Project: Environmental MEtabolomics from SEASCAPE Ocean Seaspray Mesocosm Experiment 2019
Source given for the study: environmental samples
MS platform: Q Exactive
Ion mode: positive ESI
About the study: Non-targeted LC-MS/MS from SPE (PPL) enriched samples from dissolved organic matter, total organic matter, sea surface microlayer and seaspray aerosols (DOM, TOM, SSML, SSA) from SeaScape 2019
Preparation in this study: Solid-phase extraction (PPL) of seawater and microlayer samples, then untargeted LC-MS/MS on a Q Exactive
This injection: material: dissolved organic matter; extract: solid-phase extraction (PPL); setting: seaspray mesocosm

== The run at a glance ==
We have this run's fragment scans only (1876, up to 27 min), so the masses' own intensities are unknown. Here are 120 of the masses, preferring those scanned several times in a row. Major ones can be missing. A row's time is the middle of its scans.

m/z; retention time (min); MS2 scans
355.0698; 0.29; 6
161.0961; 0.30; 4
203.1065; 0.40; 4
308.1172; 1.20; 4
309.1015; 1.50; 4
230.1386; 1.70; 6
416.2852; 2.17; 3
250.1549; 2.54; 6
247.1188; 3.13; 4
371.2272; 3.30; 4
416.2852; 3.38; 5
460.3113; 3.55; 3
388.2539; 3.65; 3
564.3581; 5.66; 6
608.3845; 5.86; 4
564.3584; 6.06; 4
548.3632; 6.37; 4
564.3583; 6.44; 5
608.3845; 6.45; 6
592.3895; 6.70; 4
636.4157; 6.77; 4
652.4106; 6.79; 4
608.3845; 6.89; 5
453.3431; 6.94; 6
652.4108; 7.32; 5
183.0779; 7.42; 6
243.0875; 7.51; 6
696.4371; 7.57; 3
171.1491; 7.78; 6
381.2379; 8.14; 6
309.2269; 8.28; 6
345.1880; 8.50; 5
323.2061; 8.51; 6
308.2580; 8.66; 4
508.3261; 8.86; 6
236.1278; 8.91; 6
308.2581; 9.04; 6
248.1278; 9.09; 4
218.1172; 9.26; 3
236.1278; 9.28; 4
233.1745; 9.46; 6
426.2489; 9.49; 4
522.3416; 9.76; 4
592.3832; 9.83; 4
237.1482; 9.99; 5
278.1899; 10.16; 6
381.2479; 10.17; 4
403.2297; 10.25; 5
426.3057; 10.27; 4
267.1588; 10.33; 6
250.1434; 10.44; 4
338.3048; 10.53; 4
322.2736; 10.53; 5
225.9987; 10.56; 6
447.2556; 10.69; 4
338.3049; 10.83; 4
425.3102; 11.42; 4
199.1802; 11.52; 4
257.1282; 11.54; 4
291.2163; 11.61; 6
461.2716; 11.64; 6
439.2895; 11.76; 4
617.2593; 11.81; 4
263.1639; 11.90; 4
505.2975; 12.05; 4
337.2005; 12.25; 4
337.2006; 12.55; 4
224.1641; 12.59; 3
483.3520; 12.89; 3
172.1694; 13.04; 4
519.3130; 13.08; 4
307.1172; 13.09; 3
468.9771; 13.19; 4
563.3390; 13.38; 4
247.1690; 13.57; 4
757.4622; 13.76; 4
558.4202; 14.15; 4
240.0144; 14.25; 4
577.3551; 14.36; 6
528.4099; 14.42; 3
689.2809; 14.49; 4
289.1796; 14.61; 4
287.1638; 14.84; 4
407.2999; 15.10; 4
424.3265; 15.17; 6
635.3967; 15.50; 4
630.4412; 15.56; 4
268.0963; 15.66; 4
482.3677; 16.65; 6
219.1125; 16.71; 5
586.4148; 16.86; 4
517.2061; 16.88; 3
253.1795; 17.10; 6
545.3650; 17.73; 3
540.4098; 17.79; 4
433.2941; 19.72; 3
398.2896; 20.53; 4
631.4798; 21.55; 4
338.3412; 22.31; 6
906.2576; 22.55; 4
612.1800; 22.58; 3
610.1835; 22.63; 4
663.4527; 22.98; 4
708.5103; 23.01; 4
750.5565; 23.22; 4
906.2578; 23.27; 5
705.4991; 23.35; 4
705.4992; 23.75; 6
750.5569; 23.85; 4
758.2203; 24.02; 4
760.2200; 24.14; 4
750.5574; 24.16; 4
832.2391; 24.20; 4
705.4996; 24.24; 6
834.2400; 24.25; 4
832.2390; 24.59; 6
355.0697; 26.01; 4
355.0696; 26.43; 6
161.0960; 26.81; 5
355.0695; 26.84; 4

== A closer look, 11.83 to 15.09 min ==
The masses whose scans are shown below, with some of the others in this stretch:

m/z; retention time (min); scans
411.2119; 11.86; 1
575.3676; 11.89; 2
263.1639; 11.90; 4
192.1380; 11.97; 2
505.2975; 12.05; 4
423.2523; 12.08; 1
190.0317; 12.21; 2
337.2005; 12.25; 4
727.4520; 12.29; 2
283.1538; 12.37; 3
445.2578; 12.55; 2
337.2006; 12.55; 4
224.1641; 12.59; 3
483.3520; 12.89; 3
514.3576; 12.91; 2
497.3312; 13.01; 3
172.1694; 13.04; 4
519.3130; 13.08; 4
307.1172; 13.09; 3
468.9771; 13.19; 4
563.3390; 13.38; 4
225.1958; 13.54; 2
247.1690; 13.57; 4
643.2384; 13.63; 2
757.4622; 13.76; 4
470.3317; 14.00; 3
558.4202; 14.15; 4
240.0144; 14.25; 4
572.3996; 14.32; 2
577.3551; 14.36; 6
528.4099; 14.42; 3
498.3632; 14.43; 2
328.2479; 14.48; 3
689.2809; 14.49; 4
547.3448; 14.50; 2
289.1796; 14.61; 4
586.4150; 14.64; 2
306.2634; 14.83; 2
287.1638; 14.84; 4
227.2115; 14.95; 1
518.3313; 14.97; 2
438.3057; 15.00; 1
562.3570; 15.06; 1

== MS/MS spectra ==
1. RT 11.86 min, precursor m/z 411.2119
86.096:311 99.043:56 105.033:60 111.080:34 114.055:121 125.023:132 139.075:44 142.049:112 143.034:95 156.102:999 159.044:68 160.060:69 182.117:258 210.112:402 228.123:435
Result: Ranked ion formulas (unconfirmed): C20H31N2O7+ 0.72. Assuming C20H31N2O7+: fragments: 228.123 C11H18NO4+, 210.112 C11H16NO3+, 182.117 C10H16NO2+, 160.060 C6H10NO4+, 159.044 C10H7O2+, 156.102 C8H14NO2+, 143.034 C6H7O4+, 142.049 C6H8NO3+, 139.075 C8H11O2+, 125.023 C6H5O3+, 114.055 C5H8NO2+, 105.033 C7H5O+, 99.043 C5H7O2+, 86.096 C5H12N+.

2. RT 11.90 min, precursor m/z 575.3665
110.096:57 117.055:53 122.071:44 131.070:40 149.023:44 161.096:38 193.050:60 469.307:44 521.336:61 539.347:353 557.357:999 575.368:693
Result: Ion formula probably C32H51N2O7+.
Annotated peaks:
  110.096 C7H12N+
  117.055 C5H9O3+
  131.070 C6H11O3+
  149.023 C8H5O3+
  193.050 C10H9O4+
  521.336 C32H45N2O4+ (loss of 3 H2O)
  539.347 C32H47N2O5+ (loss of 2 H2O)
  557.357 C32H49N2O6+ (loss of H2O)
  575.368 C32H51N2O7+ (precursor)

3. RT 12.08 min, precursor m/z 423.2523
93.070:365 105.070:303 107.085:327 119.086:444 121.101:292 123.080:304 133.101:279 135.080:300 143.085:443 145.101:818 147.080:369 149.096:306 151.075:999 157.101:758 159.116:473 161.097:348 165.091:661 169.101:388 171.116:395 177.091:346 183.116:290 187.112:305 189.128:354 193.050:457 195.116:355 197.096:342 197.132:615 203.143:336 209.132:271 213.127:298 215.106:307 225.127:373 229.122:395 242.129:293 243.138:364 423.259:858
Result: By mass alone: 171.116 C13H15+, 169.101 C13H13+, 165.091 C10H13O2+, 159.116 C12H15+, 157.101 C12H13+, 151.075 C9H11O2+, 149.096 C10H13O+, 145.101 C11H13+, 143.085 C11H11+, 135.080 C9H11O+, 133.101 C10H13+, 123.080 C8H11O+, 121.101 C9H13+, 119.086 C9H11+, 107.085 C8H11+, 105.070 C8H9+, 93.070 C7H9+. Ranked ion formulas (unconfirmed): C22H36ClN4O2+ 0.08. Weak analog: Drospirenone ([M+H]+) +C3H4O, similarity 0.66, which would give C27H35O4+.

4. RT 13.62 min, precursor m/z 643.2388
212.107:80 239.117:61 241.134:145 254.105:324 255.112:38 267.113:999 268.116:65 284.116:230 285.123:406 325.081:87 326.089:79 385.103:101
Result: C34H35N4O9+; most likely C34H34N4O9 as [M+H]+. No structure assigned.
Annotated peaks:
  212.107 C14H14NO+
  239.117 C15H15N2O+
  241.134 C15H17N2O+
  254.105 C15H14N2O2+•
  267.113 C16H15N2O2+
  284.116 C16H16N2O3+•
  285.123 C16H17N2O3+
  325.081 C17H13N2O5+
  385.103 C19H17N2O7+

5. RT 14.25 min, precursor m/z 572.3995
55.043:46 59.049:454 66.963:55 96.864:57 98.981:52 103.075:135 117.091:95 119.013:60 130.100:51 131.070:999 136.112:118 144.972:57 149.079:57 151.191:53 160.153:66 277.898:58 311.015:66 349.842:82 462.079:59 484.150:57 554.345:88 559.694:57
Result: C27H58NO11+; most likely C27H54O11 as [M+NH4]+. No structure assigned. A better scan would help confirm this.
Annotated peaks:
  59.049 C3H7O+
  103.075 C5H11O2+
  117.091 C6H13O2+
  131.070 C6H11O3+

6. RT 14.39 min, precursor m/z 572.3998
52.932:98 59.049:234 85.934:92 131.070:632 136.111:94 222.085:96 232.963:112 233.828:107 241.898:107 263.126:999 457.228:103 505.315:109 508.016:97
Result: Composition C27H58NO11+; not identified further. A better scan would help confirm this.

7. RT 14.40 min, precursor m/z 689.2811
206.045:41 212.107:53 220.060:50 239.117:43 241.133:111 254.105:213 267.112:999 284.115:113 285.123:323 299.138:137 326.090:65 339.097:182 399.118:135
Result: Ion formula probably C36H41N4O10+.
Annotated peaks:
  206.045 C10H8NO4+
  212.107 C14H14NO+
  220.060 C11H10NO4+
  239.117 C15H15N2O+
  241.133 C15H17N2O+
  254.105 C15H14N2O2+•
  267.112 C16H15N2O2+
  284.115 C16H16N2O3+•
  285.123 C16H17N2O3+
  299.138 C17H19N2O3+
  339.097 C18H15N2O5+
  399.118 C20H19N2O7+

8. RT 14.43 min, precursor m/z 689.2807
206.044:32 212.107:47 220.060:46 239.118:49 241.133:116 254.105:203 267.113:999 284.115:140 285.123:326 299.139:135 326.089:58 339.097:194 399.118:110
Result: Ion formula probably C36H41N4O10+.
Annotated peaks:
  212.107 C14H14NO+
  220.060 C11H10NO4+
  239.118 C15H15N2O+
  241.133 C15H17N2O+
  254.105 C15H14N2O2+•
  267.113 C16H15N2O2+
  284.115 C16H16N2O3+•
  285.123 C16H17N2O3+
  299.139 C17H19N2O3+
  339.097 C18H15N2O5+
  399.118 C20H19N2O7+

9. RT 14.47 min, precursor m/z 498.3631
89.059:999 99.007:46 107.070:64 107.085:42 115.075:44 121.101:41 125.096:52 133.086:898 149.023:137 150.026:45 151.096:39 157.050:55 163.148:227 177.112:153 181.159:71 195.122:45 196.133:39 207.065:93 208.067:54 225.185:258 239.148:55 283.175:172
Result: C24H52NO9+; most likely C24H48O9 as [M+NH4]+. No structure assigned.
Annotated peaks:
  89.059 C4H9O2+
  99.007 C4H3O3+
  107.070 C4H11O3+
  107.085 C8H11+
  115.075 C6H11O2+
  121.101 C9H13+
  125.096 C8H13O+
  133.086 C6H13O3+
  149.023 C8H5O3+
  157.050 C7H9O4+
  163.148 C12H19+
  177.112 C8H17O4+
  181.159 C12H21O+
  195.122 C8H19O5+
  207.065 C11H11O4+
  225.185 C14H25O2+
  239.148 C10H23O6+
  283.175 C12H27O7+

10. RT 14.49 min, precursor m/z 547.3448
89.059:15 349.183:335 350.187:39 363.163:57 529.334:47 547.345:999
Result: C26H52NaO10+; most likely C26H52O10 as [M+Na]+. No structure assigned.
Annotated peaks:
  89.059 C4H9O2+
  349.183 C14H30NaO8+ (loss of C12H22O2)
  363.163 C14H28NaO9+ (loss of C12H24O)
  529.334 C26H50NaO9+ (loss of H2O)
  547.345 C26H52NaO10+ (precursor)

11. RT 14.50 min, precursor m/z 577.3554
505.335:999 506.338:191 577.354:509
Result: This mass peaks at the same time as that of scan 5, and together they fit one molecule, C27H54O11, as [M+NH4]+ there and [M+Na]+ here. The ion is then C27H54NaO11+.
Candidates for C27H54O11 [M+Na]+, with the chance of each:
  CC(O)COC(C)COC(C)COC(C)COC(C)COC(C)COC(C)COC(C)COCCC(=O)O, p=0.23
  CCCCCCCCOCCOCCOCCOCCOCCOCCOCCOCCOCCC(=O)O, p=0.22
  none of these, p=0.55

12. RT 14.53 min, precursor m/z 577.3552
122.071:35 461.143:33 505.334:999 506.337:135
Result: This mass peaks at the same time as that of scan 5, and the two masses fit one molecule, C27H54O11, as [M+NH4]+ there and [M+Na]+ here. That would make the ion C27H54NaO11+.
Annotated peaks:
  505.334 C24H50NaO9+ (loss of C3H4O2)

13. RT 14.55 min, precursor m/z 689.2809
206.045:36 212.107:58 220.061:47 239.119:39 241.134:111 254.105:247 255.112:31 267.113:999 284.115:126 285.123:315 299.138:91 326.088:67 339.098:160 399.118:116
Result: Ion formula probably C36H41N4O10+.
Annotated peaks:
  212.107 C14H14NO+
  220.061 C11H10NO4+
  241.134 C15H17N2O+
  254.105 C15H14N2O2+•
  267.113 C16H15N2O2+
  284.115 C16H16N2O3+•
  285.123 C16H17N2O3+
  299.138 C17H19N2O3+
  339.098 C18H15N2O5+
  399.118 C20H19N2O7+

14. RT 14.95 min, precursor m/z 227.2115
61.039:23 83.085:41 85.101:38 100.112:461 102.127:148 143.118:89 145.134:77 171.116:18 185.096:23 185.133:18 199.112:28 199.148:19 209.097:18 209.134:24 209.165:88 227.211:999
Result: C13H27N2O+; most likely C13H26N2O as [M+H]+. No structure assigned.
Candidates for C13H26N2O [M+H]+, with the chance of each:
  1-cyclohexyl-3-(3-methylpentan-2-yl)urea, CCC(C)C(C)NC(=O)NC1CCCCC1, p=0.09
  1-cyclohexyl-3-(3,3-dimethylbutan-2-yl)urea, CC(NC(=O)NC1CCCCC1)C(C)(C)C, p=0.06
  none of these, p=0.85
Annotated peaks:
  83.085 C6H11+ (loss of C7H16N2O)
  85.101 C6H13+ (loss of C7H14N2O)
  100.112 C6H14N+ (loss of C7H13NO)
  102.127 C6H16N+ (loss of C7H11NO)
  143.118 C7H15N2O+ (loss of C6H12)
  145.134 C7H17N2O+ (loss of C6H10)
  227.211 C13H27N2O+ (precursor)

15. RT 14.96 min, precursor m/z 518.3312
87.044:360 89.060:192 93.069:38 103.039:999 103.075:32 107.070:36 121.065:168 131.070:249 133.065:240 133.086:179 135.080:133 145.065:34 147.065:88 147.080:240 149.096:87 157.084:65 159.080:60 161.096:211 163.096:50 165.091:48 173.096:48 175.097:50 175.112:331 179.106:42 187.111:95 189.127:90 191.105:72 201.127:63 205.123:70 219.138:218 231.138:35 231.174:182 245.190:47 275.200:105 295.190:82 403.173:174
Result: C26H48NO9+; most likely C26H44O9 as [M+NH4]+. No structure assigned.
Annotated peaks:
  87.044 C4H7O2+
  89.060 C4H9O2+
  103.039 C4H7O3+
  121.065 C8H9O+
  131.070 C6H11O3+
  133.065 C9H9O+
  133.086 C6H13O3+
  135.080 C9H11O+
  147.065 C6H11O4+
  147.080 C10H11O+
  149.096 C10H13O+
  159.080 C11H11O+
  161.096 C11H13O+
  163.096 C7H15O4+
  165.091 C10H13O2+
  173.096 C12H13O+
  175.097 C8H15O4+
  175.112 C12H15O+
  179.106 C11H15O2+
  187.111 C13H15O+
  189.127 C13H17O+
  201.127 C14H17O+
  205.123 C13H17O2+
  219.138 C14H19O2+
  231.174 C16H23O+
  245.190 C17H25O+
  275.200 C18H27O2+
  295.190 C17H27O4+

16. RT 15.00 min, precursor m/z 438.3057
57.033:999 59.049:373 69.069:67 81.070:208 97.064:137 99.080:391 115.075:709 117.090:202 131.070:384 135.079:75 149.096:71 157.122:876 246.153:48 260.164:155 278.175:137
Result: C21H44NO8+; most likely C21H40O8 as [M+NH4]+. No structure assigned.
Annotated peaks:
  57.033 C3H5O+
  59.049 C3H7O+
  69.069 C5H9+
  81.070 C6H9+
  97.064 C6H9O+
  99.080 C6H11O+
  115.075 C6H11O2+
  117.090 C6H13O2+
  131.070 C6H11O3+
  135.079 C9H11O+
  149.096 C10H13O+
  157.122 C9H17O2+

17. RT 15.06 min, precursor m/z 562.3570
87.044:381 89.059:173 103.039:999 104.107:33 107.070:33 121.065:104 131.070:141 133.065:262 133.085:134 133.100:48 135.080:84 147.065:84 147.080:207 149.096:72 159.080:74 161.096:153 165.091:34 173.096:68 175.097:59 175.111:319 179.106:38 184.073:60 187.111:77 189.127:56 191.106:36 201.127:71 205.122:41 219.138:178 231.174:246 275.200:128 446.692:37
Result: C28H52NO10+; most likely C28H48O10 as [M+NH4]+. No structure assigned. Likely class: Benzene and substituted derivatives.
Annotated peaks:
  87.044 C4H7O2+
  89.059 C4H9O2+
  103.039 C4H7O3+
  121.065 C8H9O+
  131.070 C6H11O3+
  133.065 C9H9O+
  133.085 C6H13O3+
  133.100 C10H13+
  135.080 C9H11O+
  147.065 C6H11O4+
  147.080 C10H11O+
  149.096 C10H13O+
  159.080 C11H11O+
  161.096 C11H13O+
  173.096 C12H13O+
  175.097 C8H15O4+
  175.111 C12H15O+
  187.111 C13H15O+
  189.127 C13H17O+
  201.127 C14H17O+
  205.122 C13H17O2+
  219.138 C14H19O2+
  231.174 C16H23O+
  275.200 C18H27O2+

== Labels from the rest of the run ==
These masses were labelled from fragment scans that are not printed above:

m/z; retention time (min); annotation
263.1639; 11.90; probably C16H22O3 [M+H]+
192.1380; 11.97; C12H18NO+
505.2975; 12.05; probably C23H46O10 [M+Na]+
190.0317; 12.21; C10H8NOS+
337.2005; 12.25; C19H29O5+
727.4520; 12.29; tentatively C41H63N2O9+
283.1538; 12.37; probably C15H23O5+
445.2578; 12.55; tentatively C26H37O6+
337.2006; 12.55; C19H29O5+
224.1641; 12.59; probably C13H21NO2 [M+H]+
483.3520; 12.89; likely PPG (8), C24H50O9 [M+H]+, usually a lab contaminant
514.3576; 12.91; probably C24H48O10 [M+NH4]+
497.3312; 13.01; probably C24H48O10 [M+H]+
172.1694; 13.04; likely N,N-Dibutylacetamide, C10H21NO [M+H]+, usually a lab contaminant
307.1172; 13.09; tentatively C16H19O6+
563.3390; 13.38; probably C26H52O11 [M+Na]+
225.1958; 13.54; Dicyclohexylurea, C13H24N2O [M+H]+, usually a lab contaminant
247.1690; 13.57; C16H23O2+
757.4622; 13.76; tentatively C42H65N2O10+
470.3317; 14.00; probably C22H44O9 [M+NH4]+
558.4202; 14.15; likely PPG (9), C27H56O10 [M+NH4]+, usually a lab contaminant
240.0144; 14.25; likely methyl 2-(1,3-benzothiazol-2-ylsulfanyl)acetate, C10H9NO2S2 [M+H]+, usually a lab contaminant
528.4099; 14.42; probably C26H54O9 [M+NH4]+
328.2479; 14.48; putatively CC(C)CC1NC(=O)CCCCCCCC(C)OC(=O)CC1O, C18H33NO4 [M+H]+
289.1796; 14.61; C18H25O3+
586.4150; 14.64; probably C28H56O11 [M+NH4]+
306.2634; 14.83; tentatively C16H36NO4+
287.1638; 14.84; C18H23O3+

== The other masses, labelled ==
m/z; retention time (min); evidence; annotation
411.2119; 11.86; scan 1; unassigned
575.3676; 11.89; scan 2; tentatively C32H51N2O7+
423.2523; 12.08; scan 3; unassigned
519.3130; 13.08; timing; probably [M+Na]+ of the molecule that gives 497.3312 (C24H48O10)
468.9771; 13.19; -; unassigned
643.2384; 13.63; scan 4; probably C34H34N4O9 [M+H]+
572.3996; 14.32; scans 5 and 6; probably C27H54O11 [M+NH4]+
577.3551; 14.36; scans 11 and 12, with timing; probably [M+Na]+ of the molecule that gives 572.3996 (C27H54O11)
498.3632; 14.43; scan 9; probably C24H48O9 [M+NH4]+
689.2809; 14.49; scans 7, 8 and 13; tentatively C36H41N4O10+
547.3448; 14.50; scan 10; probably C26H52O10 [M+Na]+
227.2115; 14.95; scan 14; probably C13H26N2O [M+H]+
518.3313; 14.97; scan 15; probably C26H44O9 [M+NH4]+
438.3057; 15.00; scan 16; probably C21H40O8 [M+NH4]+
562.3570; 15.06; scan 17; probably C28H48O10 [M+NH4]+

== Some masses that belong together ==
- At 13.01 min, 2 masses probably come from one molecule, C24H48O10: 497.3312 [M+H]+ and 519.3130 [M+Na]+.
- At 14.32 min, 2 masses probably come from one molecule, C27H54O11: 572.3996 [M+NH4]+ and 577.3551 [M+Na]+.